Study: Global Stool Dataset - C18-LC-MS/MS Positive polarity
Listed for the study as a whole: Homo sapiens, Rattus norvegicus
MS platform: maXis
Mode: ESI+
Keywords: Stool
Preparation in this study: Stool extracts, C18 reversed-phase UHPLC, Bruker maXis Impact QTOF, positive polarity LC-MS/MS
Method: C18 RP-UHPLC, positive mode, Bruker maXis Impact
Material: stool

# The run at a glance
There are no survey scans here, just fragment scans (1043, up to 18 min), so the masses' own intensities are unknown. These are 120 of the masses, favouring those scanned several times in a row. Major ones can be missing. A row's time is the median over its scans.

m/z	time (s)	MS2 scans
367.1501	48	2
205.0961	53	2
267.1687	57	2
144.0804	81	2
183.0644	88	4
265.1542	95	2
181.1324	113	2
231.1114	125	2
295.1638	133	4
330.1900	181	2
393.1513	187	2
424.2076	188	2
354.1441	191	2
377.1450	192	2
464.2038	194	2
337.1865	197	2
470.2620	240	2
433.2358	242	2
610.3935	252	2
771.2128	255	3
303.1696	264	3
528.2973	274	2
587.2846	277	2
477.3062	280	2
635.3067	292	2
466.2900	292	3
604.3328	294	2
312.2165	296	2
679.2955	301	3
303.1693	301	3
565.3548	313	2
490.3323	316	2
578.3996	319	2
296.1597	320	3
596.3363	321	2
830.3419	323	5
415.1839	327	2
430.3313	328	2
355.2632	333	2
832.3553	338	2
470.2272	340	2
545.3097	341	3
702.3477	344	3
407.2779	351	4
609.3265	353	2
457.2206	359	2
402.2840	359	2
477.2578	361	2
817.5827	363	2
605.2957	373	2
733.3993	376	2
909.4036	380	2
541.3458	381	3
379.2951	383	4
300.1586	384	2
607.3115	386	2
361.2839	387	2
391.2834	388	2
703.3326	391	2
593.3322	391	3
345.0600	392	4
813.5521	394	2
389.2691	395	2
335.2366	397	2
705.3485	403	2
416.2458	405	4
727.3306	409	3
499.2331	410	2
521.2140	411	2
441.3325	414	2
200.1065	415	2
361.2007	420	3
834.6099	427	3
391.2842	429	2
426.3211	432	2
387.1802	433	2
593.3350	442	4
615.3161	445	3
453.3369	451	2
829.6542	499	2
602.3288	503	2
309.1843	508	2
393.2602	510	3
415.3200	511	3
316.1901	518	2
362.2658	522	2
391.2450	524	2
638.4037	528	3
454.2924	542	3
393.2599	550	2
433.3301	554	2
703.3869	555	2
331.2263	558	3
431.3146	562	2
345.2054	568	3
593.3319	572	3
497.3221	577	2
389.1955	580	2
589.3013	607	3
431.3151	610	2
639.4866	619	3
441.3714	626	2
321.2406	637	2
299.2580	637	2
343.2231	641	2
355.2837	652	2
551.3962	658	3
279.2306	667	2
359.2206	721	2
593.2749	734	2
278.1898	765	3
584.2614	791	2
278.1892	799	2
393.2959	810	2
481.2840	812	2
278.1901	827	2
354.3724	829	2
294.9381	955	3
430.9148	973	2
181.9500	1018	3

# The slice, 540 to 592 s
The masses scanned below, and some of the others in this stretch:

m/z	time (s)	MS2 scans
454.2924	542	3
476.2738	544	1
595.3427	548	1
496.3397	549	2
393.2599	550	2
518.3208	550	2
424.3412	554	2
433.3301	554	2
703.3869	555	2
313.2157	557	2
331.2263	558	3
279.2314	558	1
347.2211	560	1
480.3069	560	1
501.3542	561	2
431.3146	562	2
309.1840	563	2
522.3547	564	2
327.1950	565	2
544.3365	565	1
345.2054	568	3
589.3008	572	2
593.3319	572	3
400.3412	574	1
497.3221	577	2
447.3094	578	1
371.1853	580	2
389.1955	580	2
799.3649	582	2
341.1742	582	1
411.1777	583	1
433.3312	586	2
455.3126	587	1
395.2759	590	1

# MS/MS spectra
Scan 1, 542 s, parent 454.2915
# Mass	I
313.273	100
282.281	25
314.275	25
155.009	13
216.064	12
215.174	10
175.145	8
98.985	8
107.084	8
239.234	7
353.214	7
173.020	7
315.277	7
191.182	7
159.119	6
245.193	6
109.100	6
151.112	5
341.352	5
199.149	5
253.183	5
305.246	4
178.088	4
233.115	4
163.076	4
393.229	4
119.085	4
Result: Lipid: LPE 16:0 (C21H44NO7P, [M+H]+).
Assigned peaks:
- 98.985 = H4O4P+
- 107.084 = C8H11+
- 109.100 = C8H13+
- 119.085 = C9H11+
- 151.112 = C10H15O+
- 155.009 = C3H8O5P+
- 163.076 = C10H11O2+
- 173.020 = C3H10O6P+
- 233.115 = C14H17O3+
- 305.246 = C20H33O2+
- 313.273 = C19H37O3+

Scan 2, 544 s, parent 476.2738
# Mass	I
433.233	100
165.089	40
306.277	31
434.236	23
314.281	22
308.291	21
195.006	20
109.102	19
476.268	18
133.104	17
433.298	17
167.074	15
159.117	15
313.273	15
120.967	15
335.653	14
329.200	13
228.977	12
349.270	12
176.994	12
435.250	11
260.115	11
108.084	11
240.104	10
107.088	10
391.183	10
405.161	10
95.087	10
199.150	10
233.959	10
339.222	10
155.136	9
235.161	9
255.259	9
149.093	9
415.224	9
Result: Elutes with scan 1, and together they fit one molecule, C21H44NO7P, as [M+H]+ there and [M+Na]+ here. A weak lead: LPE 16:0, C21H44NO7P, [M+Na]+. (p = 0.52).
Assigned peaks:
- 120.967 = C2H2O4P+
- 149.093 = C8H14NaO+
- 159.117 = C12H15+
- 165.089 = C8H14NaO2+
- 313.273 = C19H37O3+
- 349.270 = C20H38NaO3+
- 391.183 = C16H33NaO7P+ loss of C5H11N
- 433.233 = C19H39NaO7P+ loss of C2H5N
- 435.250 = C21H40O7P+
- 476.268 = C21H44NNaO7P+ (precursor)

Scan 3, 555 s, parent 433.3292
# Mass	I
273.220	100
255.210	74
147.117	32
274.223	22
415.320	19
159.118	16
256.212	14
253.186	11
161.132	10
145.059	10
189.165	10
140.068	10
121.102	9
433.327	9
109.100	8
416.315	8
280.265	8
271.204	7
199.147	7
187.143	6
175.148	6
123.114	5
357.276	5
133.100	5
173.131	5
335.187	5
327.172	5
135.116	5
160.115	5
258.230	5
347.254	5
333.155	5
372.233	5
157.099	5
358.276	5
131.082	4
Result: Likely formula C27H44O4 ([M+H]+, ion C27H45O4+). (p = 0.93).
Assigned peaks:
- 109.100 = C8H13+
- 133.100 = C10H13+
- 135.116 = C10H15+
- 147.117 = C11H15+
- 161.132 = C12H17+
- 173.131 = C13H17+
- 175.148 = C13H19+
- 199.147 = C15H19+
- 255.210 = C19H27+
- 271.204 = C19H27O+
- 273.220 = C19H29O+
- 357.276 = C24H37O2+ loss of C3H8O2
- 415.320 = C27H43O3+ loss of H2O
- 433.327 = C27H45O4+ (precursor)

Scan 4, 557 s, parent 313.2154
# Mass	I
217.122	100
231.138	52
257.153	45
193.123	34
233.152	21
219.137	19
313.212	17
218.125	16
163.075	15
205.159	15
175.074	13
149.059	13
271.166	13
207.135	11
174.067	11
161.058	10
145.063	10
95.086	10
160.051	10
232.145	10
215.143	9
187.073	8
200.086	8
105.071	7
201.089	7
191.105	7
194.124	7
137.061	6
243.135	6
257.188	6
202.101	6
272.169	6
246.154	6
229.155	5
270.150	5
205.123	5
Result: Ion formula C21H29O2+; adduct and structure open. (p = 0.95).
Candidates for C21H30O3 [M+H-H2O]+, with the chance of each:
- 11-Hydroxy-THC, CCCCCc1cc(O)c2c(c1)OC(C)(C)C1CCC(CO)=CC21: 31%
- 7-Hydroxycannabidiol, C=C(C)C1CCC(CO)=CC1c1c(O)cc(CCCCC)cc1O: 14%
- Cannabielsoin, C=C(C)C1CCC(C)(O)C2Oc3cc(CCCCC)cc(O)c3C12: 12%
- 6beta-hydroxycannabidiol, C=C(C)C1CC(O)C(C)=CC1c1c(O)cc(CCCCC)cc1O: 9%
- CCCCCc1cc(O)c2c(c1)OC(C)(CC(O)C=C(C)C)C=C2: 6%
- something else: 28%
Assigned peaks:
- 95.086 = C7H11+
- 149.059 = C9H9O2+
- 161.058 = C10H9O2+
- 163.075 = C10H11O2+
- 174.067 = C11H10O2+•
- 175.074 = C11H11O2+
- 191.105 = C12H15O2+
- 193.123 = C12H17O2+
- 201.089 = C13H13O2+
- 205.159 = C14H21O+
- 215.143 = C15H19O+ loss of C6H10O
- 217.122 = C14H17O2+ loss of C7H12
- 219.137 = C14H19O2+ loss of C7H10
- 231.138 = C15H19O2+ loss of C6H10
- 233.152 = C15H21O2+ loss of C6H8
- 257.153 = C17H21O2+ loss of C4H8
- 257.188 = C18H25O+ loss of C3H4O
- 271.166 = C18H23O2+ loss of C3H6
- 313.212 = C21H29O2+ (precursor)

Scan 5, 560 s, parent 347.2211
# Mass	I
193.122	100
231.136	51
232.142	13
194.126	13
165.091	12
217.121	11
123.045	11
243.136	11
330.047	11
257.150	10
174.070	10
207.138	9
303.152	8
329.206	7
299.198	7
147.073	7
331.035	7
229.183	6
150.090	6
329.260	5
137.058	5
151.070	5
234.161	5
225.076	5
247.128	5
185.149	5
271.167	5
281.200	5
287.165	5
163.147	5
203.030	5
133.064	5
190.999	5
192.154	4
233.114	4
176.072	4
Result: Likely formula C21H30O4 ([M+H]+, ion C21H31O4+). (p = 0.79).
Assigned peaks:
- 133.064 = C9H9O+
- 163.147 = C12H19+
- 165.091 = C10H13O2+
- 193.122 = C12H17O2+
- 207.138 = C13H19O2+
- 217.121 = C14H17O2+
- 231.136 = C15H19O2+
- 243.136 = C16H19O2+
- 271.167 = C18H23O2+ loss of C3H8O2
- 299.198 = C20H27O2+ loss of CH4O2

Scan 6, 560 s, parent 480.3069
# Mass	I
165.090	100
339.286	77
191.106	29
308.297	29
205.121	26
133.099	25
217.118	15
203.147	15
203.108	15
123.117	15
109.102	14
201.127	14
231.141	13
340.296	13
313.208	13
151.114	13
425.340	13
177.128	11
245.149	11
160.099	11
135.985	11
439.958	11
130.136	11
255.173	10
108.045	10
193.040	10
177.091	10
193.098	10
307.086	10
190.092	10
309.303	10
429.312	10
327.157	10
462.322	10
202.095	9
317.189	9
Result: Lipid: LPE 18:1 (C23H46NO7P, [M+H]+).
Assigned peaks:
- 108.045 = C6H6NO+
- 123.117 = C9H15+
- 165.090 = C10H13O2+
- 177.091 = C11H13O2+
- 177.128 = C12H17O+
- 191.106 = C12H15O2+
- 193.098 = C8H18O3P+
- 201.127 = C14H17O+
- 205.121 = C13H17O2+
- 255.173 = C18H23O+
- 327.157 = C13H28O7P+
- 339.286 = C21H39O3+

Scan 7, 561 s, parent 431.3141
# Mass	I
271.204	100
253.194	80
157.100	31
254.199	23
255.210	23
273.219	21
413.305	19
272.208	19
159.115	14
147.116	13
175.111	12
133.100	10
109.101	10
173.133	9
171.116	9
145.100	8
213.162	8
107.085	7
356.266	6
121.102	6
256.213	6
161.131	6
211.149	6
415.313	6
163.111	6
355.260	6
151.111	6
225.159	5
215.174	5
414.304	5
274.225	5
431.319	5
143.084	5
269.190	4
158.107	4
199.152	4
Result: Ion formula C27H43O4+; adduct and structure open. (p = 1.00). Likely class: Steroids and steroid derivatives.
Assigned peaks:
- 107.085 = C8H11+
- 109.101 = C8H13+
- 121.102 = C9H13+
- 133.100 = C10H13+
- 143.084 = C11H11+
- 145.100 = C11H13+
- 147.116 = C11H15+
- 151.111 = C10H15O+
- 157.100 = C12H13+
- 159.115 = C12H15+
- 161.131 = C12H17+
- 163.111 = C11H15O+
- 171.116 = C13H15+
- 173.133 = C13H17+
- 175.111 = C12H15O+
- 211.149 = C16H19+
- 213.162 = C16H21+
- 253.194 = C19H25+
- 255.210 = C19H27+
- 269.190 = C19H25O+
- 271.204 = C19H27O+
- 273.219 = C19H29O+
- 355.260 = C24H35O2+ loss of C3H8O2
- 413.305 = C27H41O3+ loss of H2O

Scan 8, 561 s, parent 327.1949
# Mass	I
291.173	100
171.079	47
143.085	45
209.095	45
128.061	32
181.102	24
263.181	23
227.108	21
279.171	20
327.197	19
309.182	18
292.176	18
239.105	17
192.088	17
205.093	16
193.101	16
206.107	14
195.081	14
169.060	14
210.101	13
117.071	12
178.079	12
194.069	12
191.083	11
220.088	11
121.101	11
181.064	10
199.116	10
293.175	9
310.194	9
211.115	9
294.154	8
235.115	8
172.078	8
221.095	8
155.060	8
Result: Ion formula C21H27O3+; adduct and structure open. (p = 0.93).
Assigned peaks:
- 121.101 = C9H13+
- 128.061 = C10H8+•
- 143.085 = C11H11+
- 171.079 = C12H11O+
- 181.064 = C13H9O+
- 193.101 = C15H13+
- 206.107 = C16H14+•
- 209.095 = C15H13O+
- 239.105 = C16H15O2+ loss of C5H12O
- 279.171 = C20H23O+ loss of CH4O2
- 291.173 = C21H23O+ loss of 2 H2O
- 309.182 = C21H25O2+ loss of H2O
- 327.197 = C21H27O3+ (precursor)

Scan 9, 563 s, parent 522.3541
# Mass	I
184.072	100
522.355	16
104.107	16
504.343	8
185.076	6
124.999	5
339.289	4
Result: LPC 18:1, C26H52NO7P, [M+H]+; lysophosphatidylcholine by its class-specific fragments.
Assigned peaks:
- 104.107 = C5H14NO+
- 124.999 = C2H6O4P+
- 184.072 = C5H15NO4P+
- 339.289 = C21H39O3+
- 504.343 = C26H51NO6P+ loss of H2O
- 522.355 = C26H53NO7P+ (precursor)

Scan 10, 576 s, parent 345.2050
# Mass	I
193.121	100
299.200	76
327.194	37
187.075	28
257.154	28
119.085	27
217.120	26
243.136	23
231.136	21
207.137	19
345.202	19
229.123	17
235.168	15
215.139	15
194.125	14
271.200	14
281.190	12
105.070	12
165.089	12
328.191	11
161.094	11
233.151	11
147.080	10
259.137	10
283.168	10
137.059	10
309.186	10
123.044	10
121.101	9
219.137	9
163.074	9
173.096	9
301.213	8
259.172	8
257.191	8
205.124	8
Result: Tentative: 11-Nor-9-carboxy-.DELTA.9-THC (C21H28O4, [M+H]+), CCCCCc1cc(O)c2c(c1)OC(C)(C)C1CCC(C(=O)O)=CC21, or a close isomer.
Assigned peaks:
- 119.085 = C9H11+
- 123.044 = C7H7O2+
- 147.080 = C10H11O+
- 165.089 = C10H13O2+
- 187.075 = C12H11O2+
- 193.121 = C12H17O2+
- 217.120 = C14H17O2+
- 231.136 = C15H19O2+
- 257.154 = C17H21O2+ loss of C4H8O2
- 299.200 = C20H27O2+ loss of CH2O2
- 327.194 = C21H27O3+ loss of H2O
- 345.202 = C21H29O4+ (precursor)

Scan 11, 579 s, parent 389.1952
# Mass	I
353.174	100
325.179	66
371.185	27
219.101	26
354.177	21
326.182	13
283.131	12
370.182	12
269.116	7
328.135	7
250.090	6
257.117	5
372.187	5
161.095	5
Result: Likely formula C22H28O6 ([M+H]+, ion C22H29O6+). (p = 0.94).
Candidates for C22H28O6 [M+H]+, with the chance of each:
- C=C(C)C1CCC(C)=CC1c1c(O)cc(CCCCC(=O)O)c(C(=O)O)c1O: 7%
- CCCCCc1cc2c(c(O)c1C(=O)O)C1C=C(C(=O)O)CCC1C(C)(C)O2 (in silico): 4%
- C=C(C)C1CCC(C(=O)O)=CC1c1c(O)cc(CCCCC)c(C(=O)O)c1O (in silico): 3%
- something else: 86%
Assigned peaks:
- 161.095 = C11H13O+
- 219.101 = C13H15O3+
- 257.117 = C16H17O3+
- 269.116 = C17H17O3+
- 283.131 = C18H19O3+
- 325.179 = C21H25O3+ loss of CH2O2 + H2O
- 353.174 = C22H25O4+ loss of 2 H2O
- 371.185 = C22H27O5+ loss of H2O

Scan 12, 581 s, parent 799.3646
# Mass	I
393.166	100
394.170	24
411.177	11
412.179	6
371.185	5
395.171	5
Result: Best ion formula, uncertain: C44H56NaO12+. (p = 0.65).
Assigned peaks:
- 371.185 = C22H27O5+

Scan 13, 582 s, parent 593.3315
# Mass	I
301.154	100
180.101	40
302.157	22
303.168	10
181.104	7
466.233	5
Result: Likely formula C33H44N4O6 ([M+H]+, ion C33H45N4O6+). (p = 0.99). Likely class: Tetrapyrroles and derivatives.
Candidates for C33H44N4O6 [M+H]+, with the chance of each:
- Urobilinogen, CCC1=C(C)C(Cc2[nH]c(Cc3[nH]c(CC4NC(=O)C(C)=C4CC)c(C)c3CCC(=O)O)c(CCC(=O)O)c2C)NC1=O: 45%
- something else: 55%
Assigned peaks:
- 180.101 = C10H14NO2+
- 301.154 = C17H21N2O3+
- 303.168 = C17H23N2O3+

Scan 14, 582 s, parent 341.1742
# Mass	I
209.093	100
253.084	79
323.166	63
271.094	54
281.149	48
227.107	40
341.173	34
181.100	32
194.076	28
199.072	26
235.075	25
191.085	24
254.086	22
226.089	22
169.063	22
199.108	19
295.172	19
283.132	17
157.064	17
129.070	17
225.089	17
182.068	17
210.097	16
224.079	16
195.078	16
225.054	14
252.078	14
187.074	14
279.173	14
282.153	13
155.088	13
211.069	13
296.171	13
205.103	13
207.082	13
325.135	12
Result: Likely formula C21H24O4 ([M+H]+, ion C21H25O4+).

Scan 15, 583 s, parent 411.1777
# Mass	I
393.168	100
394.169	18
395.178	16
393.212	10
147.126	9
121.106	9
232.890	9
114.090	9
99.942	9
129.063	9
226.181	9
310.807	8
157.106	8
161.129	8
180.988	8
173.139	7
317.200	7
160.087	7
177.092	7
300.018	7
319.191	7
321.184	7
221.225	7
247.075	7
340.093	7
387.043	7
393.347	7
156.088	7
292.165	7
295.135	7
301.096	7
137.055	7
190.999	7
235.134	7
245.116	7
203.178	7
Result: Appears at about the same time as scan 11, and the two masses fit one molecule, C22H28O6, as [M+H]+ there and [M+Na]+ here. That would make the ion C22H28NaO6+.
Assigned peaks:
- 203.178 = C15H23+
- 245.116 = C15H17O3+
- 319.191 = C19H27O4+ loss of C3HNaO2
- 393.168 = C22H26NaO5+ loss of H2O

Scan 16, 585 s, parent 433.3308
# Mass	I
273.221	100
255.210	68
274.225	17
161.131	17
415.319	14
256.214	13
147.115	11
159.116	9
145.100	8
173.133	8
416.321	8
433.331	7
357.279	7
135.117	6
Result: Ion formula C27H45O4+; adduct and structure open. (p = 1.00).
Assigned peaks:
- 135.117 = C10H15+
- 145.100 = C11H13+
- 159.116 = C12H15+
- 161.131 = C12H17+
- 173.133 = C13H17+
- 255.210 = C19H27+
- 273.221 = C19H29O+
- 357.279 = C24H37O2+ loss of C3H8O2
- 415.319 = C27H43O3+ loss of H2O
- 433.331 = C27H45O4+ (precursor)

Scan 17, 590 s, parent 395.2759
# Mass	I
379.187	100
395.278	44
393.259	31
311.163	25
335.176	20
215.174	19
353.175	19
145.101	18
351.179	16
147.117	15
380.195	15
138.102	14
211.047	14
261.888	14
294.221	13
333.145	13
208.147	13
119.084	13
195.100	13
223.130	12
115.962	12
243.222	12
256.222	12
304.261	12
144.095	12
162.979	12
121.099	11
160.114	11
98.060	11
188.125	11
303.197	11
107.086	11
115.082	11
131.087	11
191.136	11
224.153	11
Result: Best ion formula, uncertain: C23H39O5+. A better scan would help confirm this. Much of the strong signal is not assigned to this ion.

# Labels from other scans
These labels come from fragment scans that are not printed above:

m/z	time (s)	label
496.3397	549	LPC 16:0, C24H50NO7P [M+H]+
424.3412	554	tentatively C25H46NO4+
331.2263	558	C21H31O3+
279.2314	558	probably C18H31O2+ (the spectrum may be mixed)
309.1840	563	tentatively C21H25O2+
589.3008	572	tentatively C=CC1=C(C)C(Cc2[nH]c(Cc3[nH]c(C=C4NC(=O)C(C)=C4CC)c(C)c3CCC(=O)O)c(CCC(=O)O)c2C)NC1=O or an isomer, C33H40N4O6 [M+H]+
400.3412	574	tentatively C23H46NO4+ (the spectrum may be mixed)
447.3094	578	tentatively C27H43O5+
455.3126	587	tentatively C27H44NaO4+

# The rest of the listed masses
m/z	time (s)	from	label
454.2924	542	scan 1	LPE 16:0, C21H44NO7P [M+H]+
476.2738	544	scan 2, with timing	probably [M+Na]+ of the molecule that gives 454.2924 (LPE 16:0)
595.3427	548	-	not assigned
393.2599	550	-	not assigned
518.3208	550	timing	probably [M+Na]+ of the molecule that gives 496.3397 (LPC 16:0)
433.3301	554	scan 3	probably C27H44O4 [M+H]+
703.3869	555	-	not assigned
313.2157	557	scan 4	C21H29O2+
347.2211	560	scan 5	probably C21H30O4 [M+H]+
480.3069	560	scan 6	LPE 18:1, C23H46NO7P [M+H]+
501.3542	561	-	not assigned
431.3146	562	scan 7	C27H43O4+
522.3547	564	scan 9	LPC 18:1, C26H52NO7P [M+H]+
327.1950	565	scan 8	C21H27O3+
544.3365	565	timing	probably [M+Na]+ of the molecule that gives 522.3547 (LPC 18:1)
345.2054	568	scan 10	tentatively 11-Nor-9-carboxy-.DELTA.9-THC or an isomer, C21H28O4 [M+H]+
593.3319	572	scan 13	probably C33H44N4O6 [M+H]+
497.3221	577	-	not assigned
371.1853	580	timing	probably [M+H-H2O]+ of the molecule that gives 389.1955 (C22H28O6)
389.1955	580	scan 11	probably C22H28O6 [M+H]+
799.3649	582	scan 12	tentatively C44H56NaO12+
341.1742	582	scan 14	probably C21H24O4 [M+H]+
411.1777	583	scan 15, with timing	probably [M+Na]+ of the molecule that gives 389.1955 (C22H28O6)
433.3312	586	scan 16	C27H45O4+
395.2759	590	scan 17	tentatively C23H39O5+ (the spectrum may be mixed)

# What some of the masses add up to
- At 542 s, 2 masses probably come from one molecule, LPE 16:0 (C21H44NO7P): 454.2924 [M+H]+ and 476.2738 [M+Na]+.
- At 549 s, 2 masses probably come from one molecule, LPC 16:0 (C24H50NO7P): 496.3397 [M+H]+ and 518.3208 [M+Na]+.
- At 564 s, 2 masses probably come from one molecule, LPC 18:1 (C26H52NO7P): 522.3547 [M+H]+ and 544.3365 [M+Na]+.
- At 580 s, 3 masses probably come from one molecule, C22H28O6: 389.1955 [M+H]+, 411.1777 [M+Na]+ and 371.1853 [M+H-H2O]+.